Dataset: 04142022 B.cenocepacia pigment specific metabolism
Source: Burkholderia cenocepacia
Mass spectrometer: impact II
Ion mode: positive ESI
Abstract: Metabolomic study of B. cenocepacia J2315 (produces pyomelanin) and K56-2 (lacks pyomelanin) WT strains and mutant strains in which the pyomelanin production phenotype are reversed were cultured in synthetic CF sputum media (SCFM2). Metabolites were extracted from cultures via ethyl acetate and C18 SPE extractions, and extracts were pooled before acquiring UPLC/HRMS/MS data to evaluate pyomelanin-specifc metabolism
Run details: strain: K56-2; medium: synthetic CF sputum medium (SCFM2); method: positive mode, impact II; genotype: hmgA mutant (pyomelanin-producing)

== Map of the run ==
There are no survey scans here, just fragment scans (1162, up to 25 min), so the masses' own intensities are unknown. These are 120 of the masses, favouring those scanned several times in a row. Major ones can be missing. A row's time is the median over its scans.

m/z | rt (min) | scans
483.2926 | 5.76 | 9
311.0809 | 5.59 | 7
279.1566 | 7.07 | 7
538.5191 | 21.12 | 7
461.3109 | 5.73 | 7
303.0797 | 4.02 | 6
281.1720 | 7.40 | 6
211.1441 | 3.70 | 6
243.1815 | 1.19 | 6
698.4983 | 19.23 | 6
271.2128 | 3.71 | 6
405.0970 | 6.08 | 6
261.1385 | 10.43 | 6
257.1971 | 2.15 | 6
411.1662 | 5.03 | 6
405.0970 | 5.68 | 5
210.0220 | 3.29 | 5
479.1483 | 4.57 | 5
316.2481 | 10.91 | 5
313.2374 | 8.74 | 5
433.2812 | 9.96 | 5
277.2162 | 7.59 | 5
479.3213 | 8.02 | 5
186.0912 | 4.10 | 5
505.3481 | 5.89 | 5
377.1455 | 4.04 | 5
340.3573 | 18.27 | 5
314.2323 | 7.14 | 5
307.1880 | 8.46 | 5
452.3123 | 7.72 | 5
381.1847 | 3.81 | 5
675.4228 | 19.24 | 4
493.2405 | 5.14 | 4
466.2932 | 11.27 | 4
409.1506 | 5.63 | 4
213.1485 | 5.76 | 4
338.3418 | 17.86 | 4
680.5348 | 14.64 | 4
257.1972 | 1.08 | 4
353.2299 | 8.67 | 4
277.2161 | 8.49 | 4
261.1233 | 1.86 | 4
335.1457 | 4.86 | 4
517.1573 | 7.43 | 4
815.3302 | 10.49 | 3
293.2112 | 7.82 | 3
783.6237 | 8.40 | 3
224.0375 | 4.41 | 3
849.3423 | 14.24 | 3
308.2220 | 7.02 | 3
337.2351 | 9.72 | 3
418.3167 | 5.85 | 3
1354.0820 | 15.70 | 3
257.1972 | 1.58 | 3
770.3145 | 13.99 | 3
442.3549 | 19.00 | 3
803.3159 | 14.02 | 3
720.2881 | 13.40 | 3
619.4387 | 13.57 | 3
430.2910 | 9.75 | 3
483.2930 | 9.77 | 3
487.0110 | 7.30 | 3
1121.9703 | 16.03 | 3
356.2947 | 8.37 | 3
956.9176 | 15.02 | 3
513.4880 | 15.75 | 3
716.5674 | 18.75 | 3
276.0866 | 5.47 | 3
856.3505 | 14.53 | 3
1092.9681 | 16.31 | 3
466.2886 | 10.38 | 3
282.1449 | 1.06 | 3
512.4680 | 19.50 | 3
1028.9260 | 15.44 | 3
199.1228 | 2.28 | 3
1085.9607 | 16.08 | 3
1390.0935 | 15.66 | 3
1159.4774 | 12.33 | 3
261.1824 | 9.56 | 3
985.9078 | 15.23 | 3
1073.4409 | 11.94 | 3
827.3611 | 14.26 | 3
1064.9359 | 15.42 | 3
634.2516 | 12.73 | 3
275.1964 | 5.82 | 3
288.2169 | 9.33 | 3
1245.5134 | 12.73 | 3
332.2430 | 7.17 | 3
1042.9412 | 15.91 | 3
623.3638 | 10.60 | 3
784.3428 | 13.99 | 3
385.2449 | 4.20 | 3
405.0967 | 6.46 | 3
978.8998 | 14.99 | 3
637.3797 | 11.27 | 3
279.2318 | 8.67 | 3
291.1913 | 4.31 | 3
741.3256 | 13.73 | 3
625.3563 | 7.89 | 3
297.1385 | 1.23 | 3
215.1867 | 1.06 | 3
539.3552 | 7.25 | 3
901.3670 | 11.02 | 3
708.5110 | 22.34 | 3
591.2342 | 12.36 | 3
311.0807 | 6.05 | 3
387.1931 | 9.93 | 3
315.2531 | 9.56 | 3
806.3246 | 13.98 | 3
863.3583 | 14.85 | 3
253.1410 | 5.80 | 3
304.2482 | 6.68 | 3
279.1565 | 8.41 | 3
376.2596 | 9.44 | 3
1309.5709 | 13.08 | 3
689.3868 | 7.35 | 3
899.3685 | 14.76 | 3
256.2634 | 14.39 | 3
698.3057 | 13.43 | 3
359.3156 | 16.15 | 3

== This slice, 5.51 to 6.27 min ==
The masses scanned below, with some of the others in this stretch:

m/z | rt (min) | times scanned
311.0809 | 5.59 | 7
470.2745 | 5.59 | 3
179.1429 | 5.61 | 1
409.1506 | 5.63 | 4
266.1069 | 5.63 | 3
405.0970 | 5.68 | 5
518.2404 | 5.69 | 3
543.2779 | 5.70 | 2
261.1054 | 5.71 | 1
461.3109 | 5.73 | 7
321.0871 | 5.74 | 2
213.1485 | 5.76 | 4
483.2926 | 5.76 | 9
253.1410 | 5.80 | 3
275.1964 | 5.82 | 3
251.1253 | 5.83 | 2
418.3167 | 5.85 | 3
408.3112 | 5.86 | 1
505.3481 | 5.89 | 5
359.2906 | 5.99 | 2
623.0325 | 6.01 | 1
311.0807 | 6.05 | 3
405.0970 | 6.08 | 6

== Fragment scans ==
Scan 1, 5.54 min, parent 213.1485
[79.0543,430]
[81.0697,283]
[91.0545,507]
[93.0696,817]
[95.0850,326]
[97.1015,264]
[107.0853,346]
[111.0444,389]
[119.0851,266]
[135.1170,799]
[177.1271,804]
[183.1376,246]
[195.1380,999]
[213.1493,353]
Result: Likely formula C12H20O3 ([M+H]+, ion C12H21O3+).
Fragment ions: 213.1493 = C12H21O3+ (precursor) | 195.1380 = C12H19O2+ (loss of H2O) | 183.1376 = C11H19O2+ (loss of CH2O) | 177.1271 = C12H17O+ (loss of 2 H2O) | 135.1170 = C10H15+ (loss of C2H6O3) | 119.0851 = C9H11+ | 111.0444 = C6H7O2+ (loss of C6H14O) | 107.0853 = C8H11+ (loss of C4H10O3) | 97.1015 = C7H13+ (loss of C5H8O3) | 95.0850 = C7H11+ (loss of C5H10O3) | 93.0696 = C7H9+ (loss of C5H12O3) | 91.0545 = C7H7+ | 81.0697 = C6H9+ (loss of C6H12O3) | 79.0543 = C6H7+ (loss of C6H14O3)
Possible structures for C12H20O3 [M+H]+ (probability): Dihydrojasmonic Acid, CCCCCC1C(=O)CCC1CC(=O)O, p=6% | something else, p=94%

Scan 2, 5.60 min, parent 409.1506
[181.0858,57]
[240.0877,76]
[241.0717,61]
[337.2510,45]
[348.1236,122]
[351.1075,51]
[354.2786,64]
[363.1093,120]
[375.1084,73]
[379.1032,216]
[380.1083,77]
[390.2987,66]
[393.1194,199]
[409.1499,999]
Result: Likely formula C21H20N4O5 ([M+H]+, ion C21H21N4O5+).
Fragment ions: 409.1499 = C21H21N4O5+ (precursor) | 393.1194 = C20H17N4O5+ (loss of CH4) | 379.1032 = C19H15N4O5+ (loss of C2H6) | 375.1084 = C20H15N4O4+ | 363.1093 = C19H15N4O4+ (loss of C2H6O) | 351.1075 = C18H15N4O4+ (loss of C3H6O) | 241.0717 = C12H9N4O2+ (loss of C9H12O3) | 181.0858 = C10H13O3+

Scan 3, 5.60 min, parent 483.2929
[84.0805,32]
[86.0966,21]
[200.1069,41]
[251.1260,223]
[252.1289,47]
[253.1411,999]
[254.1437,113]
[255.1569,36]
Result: Ion formula C24H44NaO8+; adduct and structure open.
Fragment ions: 253.1411 = C12H22NaO4+ | 251.1260 = C12H20NaO4+

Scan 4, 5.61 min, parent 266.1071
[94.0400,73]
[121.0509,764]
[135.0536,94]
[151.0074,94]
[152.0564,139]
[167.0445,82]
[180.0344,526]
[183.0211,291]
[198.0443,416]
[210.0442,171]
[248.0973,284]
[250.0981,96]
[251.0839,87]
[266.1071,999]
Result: Likely formula C11H15N5OS ([M+H]+, ion C11H16N5OS+). Likely class: Imidazopyrimidines.
Fragment ions: 266.1071 = C11H16N5OS+ (precursor) | 251.0839 = C10H13N5OS+• | 210.0442 = C7H8N5OS+ (loss of C4H8) | 198.0443 = C6H8N5OS+ (loss of C5H8) | 183.0211 = C5H5N5OS+• | 180.0344 = C6H6N5S+ (loss of C5H10O) | 152.0564 = C5H6N5O+ (loss of C6H10S) | 151.0074 = C5H3N4S+ (loss of C6H13NO) | 135.0536 = C5H5N5+• | 121.0509 = C5H5N4+ (loss of C6H11NOS) | 94.0400 = C4H4N3+ (loss of C7H12N2OS)
Possible structures for C11H15N5OS [M+H]+ (probability): CC(C)=CCNc1nc(S(C)=O)nc2nc[nH]c12 (in silico), p=21% | something else, p=79%

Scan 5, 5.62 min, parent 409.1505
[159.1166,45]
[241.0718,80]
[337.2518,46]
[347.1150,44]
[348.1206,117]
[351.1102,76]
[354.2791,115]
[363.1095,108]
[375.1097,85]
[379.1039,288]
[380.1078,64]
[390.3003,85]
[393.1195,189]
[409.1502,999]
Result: Likely formula C21H20N4O5 ([M+H]+, ion C21H21N4O5+).
Fragment ions: 409.1502 = C21H21N4O5+ (precursor) | 393.1195 = C20H17N4O5+ (loss of CH4) | 379.1039 = C19H15N4O5+ (loss of C2H6) | 351.1102 = C20H17NO5+• | 348.1206 = C19H16N4O3+• | 241.0718 = C12H9N4O2+ (loss of C9H12O3) | 159.1166 = C12H15+

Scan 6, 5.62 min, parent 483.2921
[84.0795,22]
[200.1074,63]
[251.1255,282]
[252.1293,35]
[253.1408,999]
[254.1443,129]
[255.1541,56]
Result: Ion formula C24H44NaO8+; adduct and structure open.
Fragment ions: 253.1408 = C12H22NaO4+ | 251.1255 = C12H20NaO4+

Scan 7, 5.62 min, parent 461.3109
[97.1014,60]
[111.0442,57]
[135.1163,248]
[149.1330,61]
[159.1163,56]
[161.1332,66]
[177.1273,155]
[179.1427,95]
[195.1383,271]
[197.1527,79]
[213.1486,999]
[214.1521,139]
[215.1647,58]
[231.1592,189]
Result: Ion formula C24H45O8+; adduct and structure open.
Fragment ions: 231.1592 = C12H23O4+ | 215.1647 = C12H23O3+ | 213.1486 = C12H21O3+ | 197.1527 = C12H21O2+ | 195.1383 = C12H19O2+ | 179.1427 = C12H19O+ | 177.1273 = C12H17O+ | 161.1332 = C12H17+ | 159.1163 = C12H15+ | 149.1330 = C11H17+ | 135.1163 = C10H15+ | 111.0442 = C6H7O2+ | 97.1014 = C7H13+

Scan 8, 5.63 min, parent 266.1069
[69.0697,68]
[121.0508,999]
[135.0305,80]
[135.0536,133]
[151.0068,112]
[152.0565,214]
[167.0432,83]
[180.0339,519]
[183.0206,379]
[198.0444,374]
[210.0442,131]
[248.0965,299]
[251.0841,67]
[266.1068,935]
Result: Likely formula C11H15N5OS ([M+H]+, ion C11H16N5OS+).
Fragment ions: 266.1068 = C11H16N5OS+ (precursor) | 248.0965 = C11H14N5S+ (loss of H2O) | 210.0442 = C7H8N5OS+ (loss of C4H8) | 198.0444 = C6H8N5OS+ (loss of C5H8) | 183.0206 = C5H5N5OS+• | 180.0339 = C6H6N5S+ (loss of C5H10O) | 152.0565 = C5H6N5O+ (loss of C6H10S) | 151.0068 = C5H3N4S+ (loss of C6H13NO) | 135.0536 = C5H5N5+• | 135.0305 = C5H3N4O+ (loss of C6H13NS) | 121.0508 = C5H5N4+ (loss of C6H11NOS) | 69.0697 = C5H9+ (loss of C6H7N5OS)
Possible structures for C11H15N5OS [M+H]+ (probability): CC(C)=CCNc1nc(S(C)=O)nc2nc[nH]c12 (in silico), p=21% | something else, p=79%

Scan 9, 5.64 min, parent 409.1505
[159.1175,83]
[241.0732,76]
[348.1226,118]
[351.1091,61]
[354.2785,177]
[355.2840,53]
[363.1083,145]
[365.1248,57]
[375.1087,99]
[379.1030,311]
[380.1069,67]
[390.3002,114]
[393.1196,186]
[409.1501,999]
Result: Likely formula C21H20N4O5 ([M+H]+, ion C21H21N4O5+).
Fragment ions: 409.1501 = C21H21N4O5+ (precursor) | 393.1196 = C20H17N4O5+ (loss of CH4) | 379.1030 = C19H15N4O5+ (loss of C2H6) | 375.1087 = C20H15N4O4+ | 365.1248 = C19H17N4O4+ (loss of C2H4O) | 363.1083 = C19H15N4O4+ (loss of C2H6O) | 351.1091 = C18H15N4O4+ (loss of C3H6O) | 241.0732 = C14H11NO3+• | 159.1175 = C12H15+

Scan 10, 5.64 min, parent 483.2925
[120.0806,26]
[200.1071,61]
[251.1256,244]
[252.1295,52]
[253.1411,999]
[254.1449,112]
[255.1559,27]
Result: Ion formula C24H44NaO8+; adduct and structure open.
Fragment ions: 253.1411 = C12H22NaO4+ | 251.1256 = C12H20NaO4+

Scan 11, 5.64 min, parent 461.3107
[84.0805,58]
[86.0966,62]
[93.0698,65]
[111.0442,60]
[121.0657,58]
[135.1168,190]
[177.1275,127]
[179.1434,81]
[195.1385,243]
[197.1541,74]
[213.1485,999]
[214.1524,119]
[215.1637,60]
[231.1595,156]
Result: Ion formula C24H45O8+; adduct and structure open.
Fragment ions: 231.1595 = C12H23O4+ | 215.1637 = C12H23O3+ | 213.1485 = C12H21O3+ | 197.1541 = C12H21O2+ | 195.1385 = C12H19O2+ | 179.1434 = C12H19O+ | 177.1275 = C12H17O+ | 135.1168 = C10H15+ | 111.0442 = C6H7O2+ | 93.0698 = C7H9+

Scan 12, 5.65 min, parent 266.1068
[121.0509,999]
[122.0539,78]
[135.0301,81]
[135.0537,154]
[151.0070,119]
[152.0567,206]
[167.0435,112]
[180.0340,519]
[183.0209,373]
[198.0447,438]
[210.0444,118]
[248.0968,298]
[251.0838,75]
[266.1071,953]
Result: Likely formula C11H15N5OS ([M+H]+, ion C11H16N5OS+). Likely class: Imidazopyrimidines.
Fragment ions: 266.1071 = C11H16N5OS+ (precursor) | 248.0968 = C11H14N5S+ (loss of H2O) | 210.0444 = C7H8N5OS+ (loss of C4H8) | 198.0447 = C6H8N5OS+ (loss of C5H8) | 183.0209 = C5H5N5OS+• | 180.0340 = C6H6N5S+ (loss of C5H10O) | 152.0567 = C5H6N5O+ (loss of C6H10S) | 151.0070 = C5H3N4S+ (loss of C6H13NO) | 135.0537 = C5H5N5+• | 135.0301 = C5H3N4O+ (loss of C6H13NS) | 121.0509 = C5H5N4+ (loss of C6H11NOS)
Possible structures for C11H15N5OS [M+H]+ (probability): CC(C)=CCNc1nc(S(C)=O)nc2nc[nH]c12 (in silico), p=21% | something else, p=79%

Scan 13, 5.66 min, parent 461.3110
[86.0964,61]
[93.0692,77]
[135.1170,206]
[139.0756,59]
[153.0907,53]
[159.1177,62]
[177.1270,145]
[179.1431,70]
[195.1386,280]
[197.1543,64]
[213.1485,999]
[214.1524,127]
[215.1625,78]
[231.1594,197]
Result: Ion formula C24H45O8+; adduct and structure open.
Fragment ions: 231.1594 = C12H23O4+ | 213.1485 = C12H21O3+ | 197.1543 = C12H21O2+ | 195.1386 = C12H19O2+ | 179.1431 = C12H19O+ | 177.1270 = C12H17O+ | 159.1177 = C12H15+ | 153.0907 = C9H13O2+ | 139.0756 = C8H11O2+ | 135.1170 = C10H15+ | 93.0692 = C7H9+

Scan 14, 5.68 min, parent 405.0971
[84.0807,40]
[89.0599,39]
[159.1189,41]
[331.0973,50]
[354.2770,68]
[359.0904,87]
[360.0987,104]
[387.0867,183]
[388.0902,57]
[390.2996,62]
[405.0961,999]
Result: Level 4: C17H9FN10O2 | [M+H]+.
Fragment ions: 405.0961 = C17H10FN10O2+ (precursor) | 387.0867 = C17H8FN10O+ (loss of H2O) | 360.0987 = C16H9FN10+• | 359.0904 = C16H8FN10+ (loss of CH2O2)

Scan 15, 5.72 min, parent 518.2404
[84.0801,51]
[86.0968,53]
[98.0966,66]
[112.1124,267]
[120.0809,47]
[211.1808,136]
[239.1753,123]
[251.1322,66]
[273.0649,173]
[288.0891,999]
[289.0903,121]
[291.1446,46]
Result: Low-mass fragments fit 112.1124 C7H14N+, 98.0966 C6H12N+.

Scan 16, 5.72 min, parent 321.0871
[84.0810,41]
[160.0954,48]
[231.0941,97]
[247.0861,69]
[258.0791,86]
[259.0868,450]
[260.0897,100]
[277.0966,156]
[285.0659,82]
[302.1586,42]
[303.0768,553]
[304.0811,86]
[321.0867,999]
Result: Likely formula C18H12N2O4 ([M+H]+, ion C18H13N2O4+).
Fragment ions: 321.0867 = C18H13N2O4+ (precursor) | 303.0768 = C18H11N2O3+ (loss of H2O) | 277.0966 = C17H13N2O2+ (loss of CO2) | 259.0868 = C17H11N2O+ (loss of CH2O3) | 258.0791 = C17H10N2O+• | 247.0861 = C16H11N2O+ (loss of C2H2O3)

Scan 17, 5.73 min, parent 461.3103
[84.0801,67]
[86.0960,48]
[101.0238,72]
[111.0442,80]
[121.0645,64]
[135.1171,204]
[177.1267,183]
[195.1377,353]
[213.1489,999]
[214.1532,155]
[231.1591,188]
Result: Ion formula C24H45O8+; adduct and structure open.
Fragment ions: 231.1591 = C12H23O4+ | 213.1489 = C12H21O3+ | 195.1377 = C12H19O2+ | 177.1267 = C12H17O+ | 135.1171 = C10H15+ | 121.0645 = C8H9O+ | 111.0442 = C6H7O2+ | 101.0238 = C4H5O3+

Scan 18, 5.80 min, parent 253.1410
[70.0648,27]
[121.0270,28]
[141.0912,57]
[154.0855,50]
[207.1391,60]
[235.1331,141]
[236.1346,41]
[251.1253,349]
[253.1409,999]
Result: Ion formula C12H22NaO4+; adduct and structure open. This scan alone may not settle the call.

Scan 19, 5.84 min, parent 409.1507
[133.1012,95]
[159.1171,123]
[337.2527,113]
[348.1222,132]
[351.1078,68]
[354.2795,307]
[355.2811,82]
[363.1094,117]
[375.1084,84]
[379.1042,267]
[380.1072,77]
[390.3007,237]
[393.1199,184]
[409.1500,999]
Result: Likely formula C21H20N4O5 ([M+H]+, ion C21H21N4O5+).

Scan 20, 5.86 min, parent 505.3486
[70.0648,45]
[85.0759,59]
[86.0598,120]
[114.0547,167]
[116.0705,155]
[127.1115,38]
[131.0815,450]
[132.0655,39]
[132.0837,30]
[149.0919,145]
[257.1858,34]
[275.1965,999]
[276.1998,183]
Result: Tentative formulas, best first: C25H49N2O8+, score 0.75. Assuming C25H49N2O8+: assigned product ions: 275.1965 C13H27N2O4+, 149.0919 C5H13N2O3+, 131.0815 C5H11N2O2+, 116.0705 C5H10NO2+, 114.0547 C5H8NO2+, 86.0598 C4H8NO+, 85.0759 C4H9N2+, 70.0648 C4H8N+.

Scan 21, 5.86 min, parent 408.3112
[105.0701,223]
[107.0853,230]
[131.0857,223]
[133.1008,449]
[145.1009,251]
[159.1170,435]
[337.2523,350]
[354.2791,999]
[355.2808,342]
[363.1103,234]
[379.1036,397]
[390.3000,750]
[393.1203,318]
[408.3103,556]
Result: Likely formula C24H41NO4 ([M+H]+, ion C24H42NO4+).
Fragment ions: 408.3103 = C24H42NO4+ (precursor) | 390.3000 = C24H40NO3+ (loss of H2O) | 354.2791 = C24H36NO+ (loss of 3 H2O) | 337.2523 = C24H33O+ | 159.1170 = C12H15+ | 145.1009 = C11H13+ | 133.1008 = C10H13+ | 131.0857 = C10H11+ | 107.0853 = C8H11+ | 105.0701 = C8H9+
Possible structures for C24H41NO4 [M+H]+ (probability): CC(CCC(N)=O)C1CCC2C3C(O)C(O)C4CC(O)CCC4(C)C3CCC12C (in silico), p=10% | CC(CCC(N)=O)C1CCC2C3C(O)CC4CC(O)CCC4(C)C3CC(O)C12C, p=7% | something else, p=83%

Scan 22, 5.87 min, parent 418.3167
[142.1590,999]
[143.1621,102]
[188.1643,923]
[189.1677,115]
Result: Tentative formulas, best first: C22H44NO6+, score 0.66. Assuming C22H44NO6+: assigned product ions: 188.1643 C10H22NO2+, 142.1590 C9H20N+.

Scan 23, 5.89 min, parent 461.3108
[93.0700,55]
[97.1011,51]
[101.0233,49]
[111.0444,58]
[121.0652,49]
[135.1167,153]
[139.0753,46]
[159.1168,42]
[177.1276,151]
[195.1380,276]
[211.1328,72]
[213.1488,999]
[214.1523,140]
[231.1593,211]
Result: Ion formula C24H45O8+; adduct and structure open.
Fragment ions: 231.1593 = C12H23O4+ | 213.1488 = C12H21O3+ | 211.1328 = C12H19O3+ | 195.1380 = C12H19O2+ | 177.1276 = C12H17O+ | 159.1168 = C12H15+ | 139.0753 = C8H11O2+ | 135.1167 = C10H15+ | 121.0652 = C8H9O+ | 111.0444 = C6H7O2+ | 101.0233 = C4H5O3+ | 97.1011 = C7H13+ | 93.0700 = C7H9+

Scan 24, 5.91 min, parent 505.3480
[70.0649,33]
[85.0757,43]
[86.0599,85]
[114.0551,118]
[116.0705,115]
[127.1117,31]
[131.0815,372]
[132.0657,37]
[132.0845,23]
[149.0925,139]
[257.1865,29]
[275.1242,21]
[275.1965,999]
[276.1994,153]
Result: Tentative formulas, best first: C25H49N2O8+, score 0.69. Assuming C25H49N2O8+: assigned product ions: 275.1965 C13H27N2O4+, 149.0925 C5H13N2O3+, 131.0815 C5H11N2O2+, 116.0705 C5H10NO2+, 114.0551 C5H8NO2+, 86.0599 C4H8NO+, 85.0757 C4H9N2+.

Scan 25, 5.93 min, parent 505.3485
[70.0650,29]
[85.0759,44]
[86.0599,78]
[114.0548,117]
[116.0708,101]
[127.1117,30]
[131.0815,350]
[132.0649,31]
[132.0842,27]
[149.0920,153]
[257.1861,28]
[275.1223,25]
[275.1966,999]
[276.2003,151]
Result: Tentative formulas, best first: C25H49N2O8+, score 0.55. Assuming C25H49N2O8+: assigned product ions: 275.1966 C13H27N2O4+, 149.0920 C5H13N2O3+, 131.0815 C5H11N2O2+, 116.0708 C5H10NO2+, 114.0548 C5H8NO2+, 86.0599 C4H8NO+, 85.0759 C4H9N2+.

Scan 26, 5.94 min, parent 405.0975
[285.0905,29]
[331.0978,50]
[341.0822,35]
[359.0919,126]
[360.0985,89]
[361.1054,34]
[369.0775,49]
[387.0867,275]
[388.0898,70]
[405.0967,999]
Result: Likely formula C23H16O7 ([M+H]+, ion C23H17O7+).
Fragment ions: 405.0967 = C23H17O7+ (precursor) | 387.0867 = C23H15O6+ (loss of H2O) | 360.0985 = C22H16O5+• | 359.0919 = C22H15O5+ (loss of CH2O2) | 285.0905 = C20H13O2+ (loss of C3H4O5)
Possible structures for C23H16O7 [M+H]+ (probability): Cc1c(O)c(C)c(C(=O)O)c2c1Oc1cc(O)ccc1C21OC(=O)c2ccccc21, p=8% | Cc1c(O)ccc2c1Oc1c(ccc(O)c1C)C21OC(=O)c2c(C(=O)O)cccc21, p=4% | Cc1c(C)c2c(c(C(=O)O)c1O)Oc1cc(O)ccc1C21OC(=O)c2ccccc21, p=3% | something else, p=85%

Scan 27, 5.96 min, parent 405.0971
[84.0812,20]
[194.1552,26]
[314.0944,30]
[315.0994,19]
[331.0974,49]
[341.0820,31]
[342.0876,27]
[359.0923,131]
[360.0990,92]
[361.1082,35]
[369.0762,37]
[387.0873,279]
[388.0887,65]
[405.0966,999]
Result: Likely formula C23H16O7 ([M+H]+, ion C23H17O7+).

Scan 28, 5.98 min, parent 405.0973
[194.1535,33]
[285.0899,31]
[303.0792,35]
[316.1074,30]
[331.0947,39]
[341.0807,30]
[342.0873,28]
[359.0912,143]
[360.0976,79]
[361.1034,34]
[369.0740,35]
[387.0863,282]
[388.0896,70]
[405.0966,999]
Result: Likely formula C23H16O7 ([M+H]+, ion C23H17O7+).
Fragment ions: 405.0966 = C23H17O7+ (precursor) | 387.0863 = C23H15O6+ (loss of H2O) | 359.0912 = C22H15O5+ (loss of CH2O2) | 341.0807 = C22H13O4+ (loss of CH2O2 + H2O) | 285.0899 = C20H13O2+ (loss of C3H4O5)
Possible structures for C23H16O7 [M+H]+ (probability): Cc1c(O)c(C)c(C(=O)O)c2c1Oc1cc(O)ccc1C21OC(=O)c2ccccc21, p=8% | Cc1c(O)ccc2c1Oc1c(ccc(O)c1C)C21OC(=O)c2c(C(=O)O)cccc21, p=4% | Cc1c(C)c2c(c(C(=O)O)c1O)Oc1cc(O)ccc1C21OC(=O)c2ccccc21, p=3% | something else, p=85%

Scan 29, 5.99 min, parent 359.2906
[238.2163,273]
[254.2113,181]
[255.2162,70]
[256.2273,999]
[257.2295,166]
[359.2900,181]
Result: Tentative formulas, best first: C19H39N2O4+, score 0.61. If right, neutral C19H38N2O4, [M+H]+. Assuming C19H39N2O4+: fragments: 256.2273 C15H30NO2+, 254.2113 C15H28NO2+, 238.2163 C15H28NO+.

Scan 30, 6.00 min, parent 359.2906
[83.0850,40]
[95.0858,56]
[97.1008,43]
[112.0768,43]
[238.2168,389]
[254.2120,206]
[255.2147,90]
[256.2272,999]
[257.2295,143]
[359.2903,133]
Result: Tentative formulas, best first: C19H39N2O4+, score 0.81. If right, neutral C19H38N2O4, [M+H]+. Assuming C19H39N2O4+: assigned ions: 256.2272 C15H30NO2+, 254.2120 C15H28NO2+, 238.2168 C15H28NO+, 97.1008 C7H13+, 95.0858 C7H11+, 83.0850 C6H11+.

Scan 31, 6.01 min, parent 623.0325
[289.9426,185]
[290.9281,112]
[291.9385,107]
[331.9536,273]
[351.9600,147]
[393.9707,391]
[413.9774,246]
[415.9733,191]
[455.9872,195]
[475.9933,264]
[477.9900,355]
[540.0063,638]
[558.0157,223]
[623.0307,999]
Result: Unassigned.

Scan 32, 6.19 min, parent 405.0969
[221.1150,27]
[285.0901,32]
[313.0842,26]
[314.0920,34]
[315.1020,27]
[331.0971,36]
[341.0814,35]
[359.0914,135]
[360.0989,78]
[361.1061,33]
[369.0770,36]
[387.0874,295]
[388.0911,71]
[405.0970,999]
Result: Likely formula C23H16O7 ([M+H]+, ion C23H17O7+).

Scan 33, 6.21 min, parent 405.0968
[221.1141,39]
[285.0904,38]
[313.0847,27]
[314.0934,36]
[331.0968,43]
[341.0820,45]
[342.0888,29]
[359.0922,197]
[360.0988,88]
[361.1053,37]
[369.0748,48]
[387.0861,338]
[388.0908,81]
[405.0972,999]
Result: Likely formula C23H16O7 ([M+H]+, ion C23H17O7+).
Fragment ions: 405.0972 = C23H17O7+ (precursor) | 387.0861 = C23H15O6+ (loss of H2O) | 369.0748 = C23H13O5+ (loss of 2 H2O) | 360.0988 = C22H16O5+• | 331.0968 = C21H15O4+ (loss of C2H2O3) | 314.0934 = C21H14O3+• | 313.0847 = C21H13O3+ (loss of C2H4O4) | 285.0904 = C20H13O2+ (loss of C3H4O5)
Possible structures for C23H16O7 [M+H]+ (probability): Cc1c(O)c(C)c(C(=O)O)c2c1Oc1cc(O)ccc1C21OC(=O)c2ccccc21, p=8% | Cc1c(O)ccc2c1Oc1c(ccc(O)c1C)C21OC(=O)c2c(C(=O)O)cccc21, p=4% | Cc1c(C)c2c(c(C(=O)O)c1O)Oc1cc(O)ccc1C21OC(=O)c2ccccc21, p=3% | something else, p=85%

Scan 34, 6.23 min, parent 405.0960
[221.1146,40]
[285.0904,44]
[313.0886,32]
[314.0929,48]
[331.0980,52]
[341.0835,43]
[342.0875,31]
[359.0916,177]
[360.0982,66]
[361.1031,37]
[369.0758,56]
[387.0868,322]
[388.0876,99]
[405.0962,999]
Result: Likely formula C23H16O7 ([M+H]+, ion C23H17O7+).
Fragment ions: 405.0962 = C23H17O7+ (precursor) | 387.0868 = C23H15O6+ (loss of H2O) | 369.0758 = C23H13O5+ (loss of 2 H2O) | 360.0982 = C22H16O5+• | 359.0916 = C22H15O5+ (loss of CH2O2) | 314.0929 = C21H14O3+• | 285.0904 = C20H13O2+ (loss of C3H4O5)
Possible structures for C23H16O7 [M+H]+ (probability): Cc1c(O)c(C)c(C(=O)O)c2c1Oc1cc(O)ccc1C21OC(=O)c2ccccc21, p=8% | Cc1c(O)ccc2c1Oc1c(ccc(O)c1C)C21OC(=O)c2c(C(=O)O)cccc21, p=4% | Cc1c(C)c2c(c(C(=O)O)c1O)Oc1cc(O)ccc1C21OC(=O)c2ccccc21, p=3% | something else, p=85%

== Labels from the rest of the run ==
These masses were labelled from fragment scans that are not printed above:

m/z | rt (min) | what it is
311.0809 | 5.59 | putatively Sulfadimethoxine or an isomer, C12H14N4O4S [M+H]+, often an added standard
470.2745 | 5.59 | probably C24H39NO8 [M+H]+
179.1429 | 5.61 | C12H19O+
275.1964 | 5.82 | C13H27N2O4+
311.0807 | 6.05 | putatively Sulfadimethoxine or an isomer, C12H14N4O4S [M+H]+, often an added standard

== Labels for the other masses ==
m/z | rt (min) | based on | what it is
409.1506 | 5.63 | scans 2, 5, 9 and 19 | probably C21H20N4O5 [M+H]+
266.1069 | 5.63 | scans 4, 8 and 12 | probably C11H15N5OS [M+H]+
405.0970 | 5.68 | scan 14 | probably C17H9FN10O2 [M+H]+
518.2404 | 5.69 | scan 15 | no label
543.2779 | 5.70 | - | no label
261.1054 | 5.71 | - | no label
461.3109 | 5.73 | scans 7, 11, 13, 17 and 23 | C24H45O8+
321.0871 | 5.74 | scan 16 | probably C18H12N2O4 [M+H]+
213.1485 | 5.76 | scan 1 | probably C12H20O3 [M+H]+
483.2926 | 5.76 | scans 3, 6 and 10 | C24H44NaO8+
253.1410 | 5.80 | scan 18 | probably C12H22NaO4+
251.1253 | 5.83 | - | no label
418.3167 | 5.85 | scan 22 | no label
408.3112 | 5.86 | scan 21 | probably C24H41NO4 [M+H]+
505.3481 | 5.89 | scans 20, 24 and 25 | no label
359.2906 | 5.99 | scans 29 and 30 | no label
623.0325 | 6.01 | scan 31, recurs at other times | no label (perhaps background, or a peak's tail)
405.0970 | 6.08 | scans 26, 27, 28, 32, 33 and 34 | probably C23H16O7 [M+H]+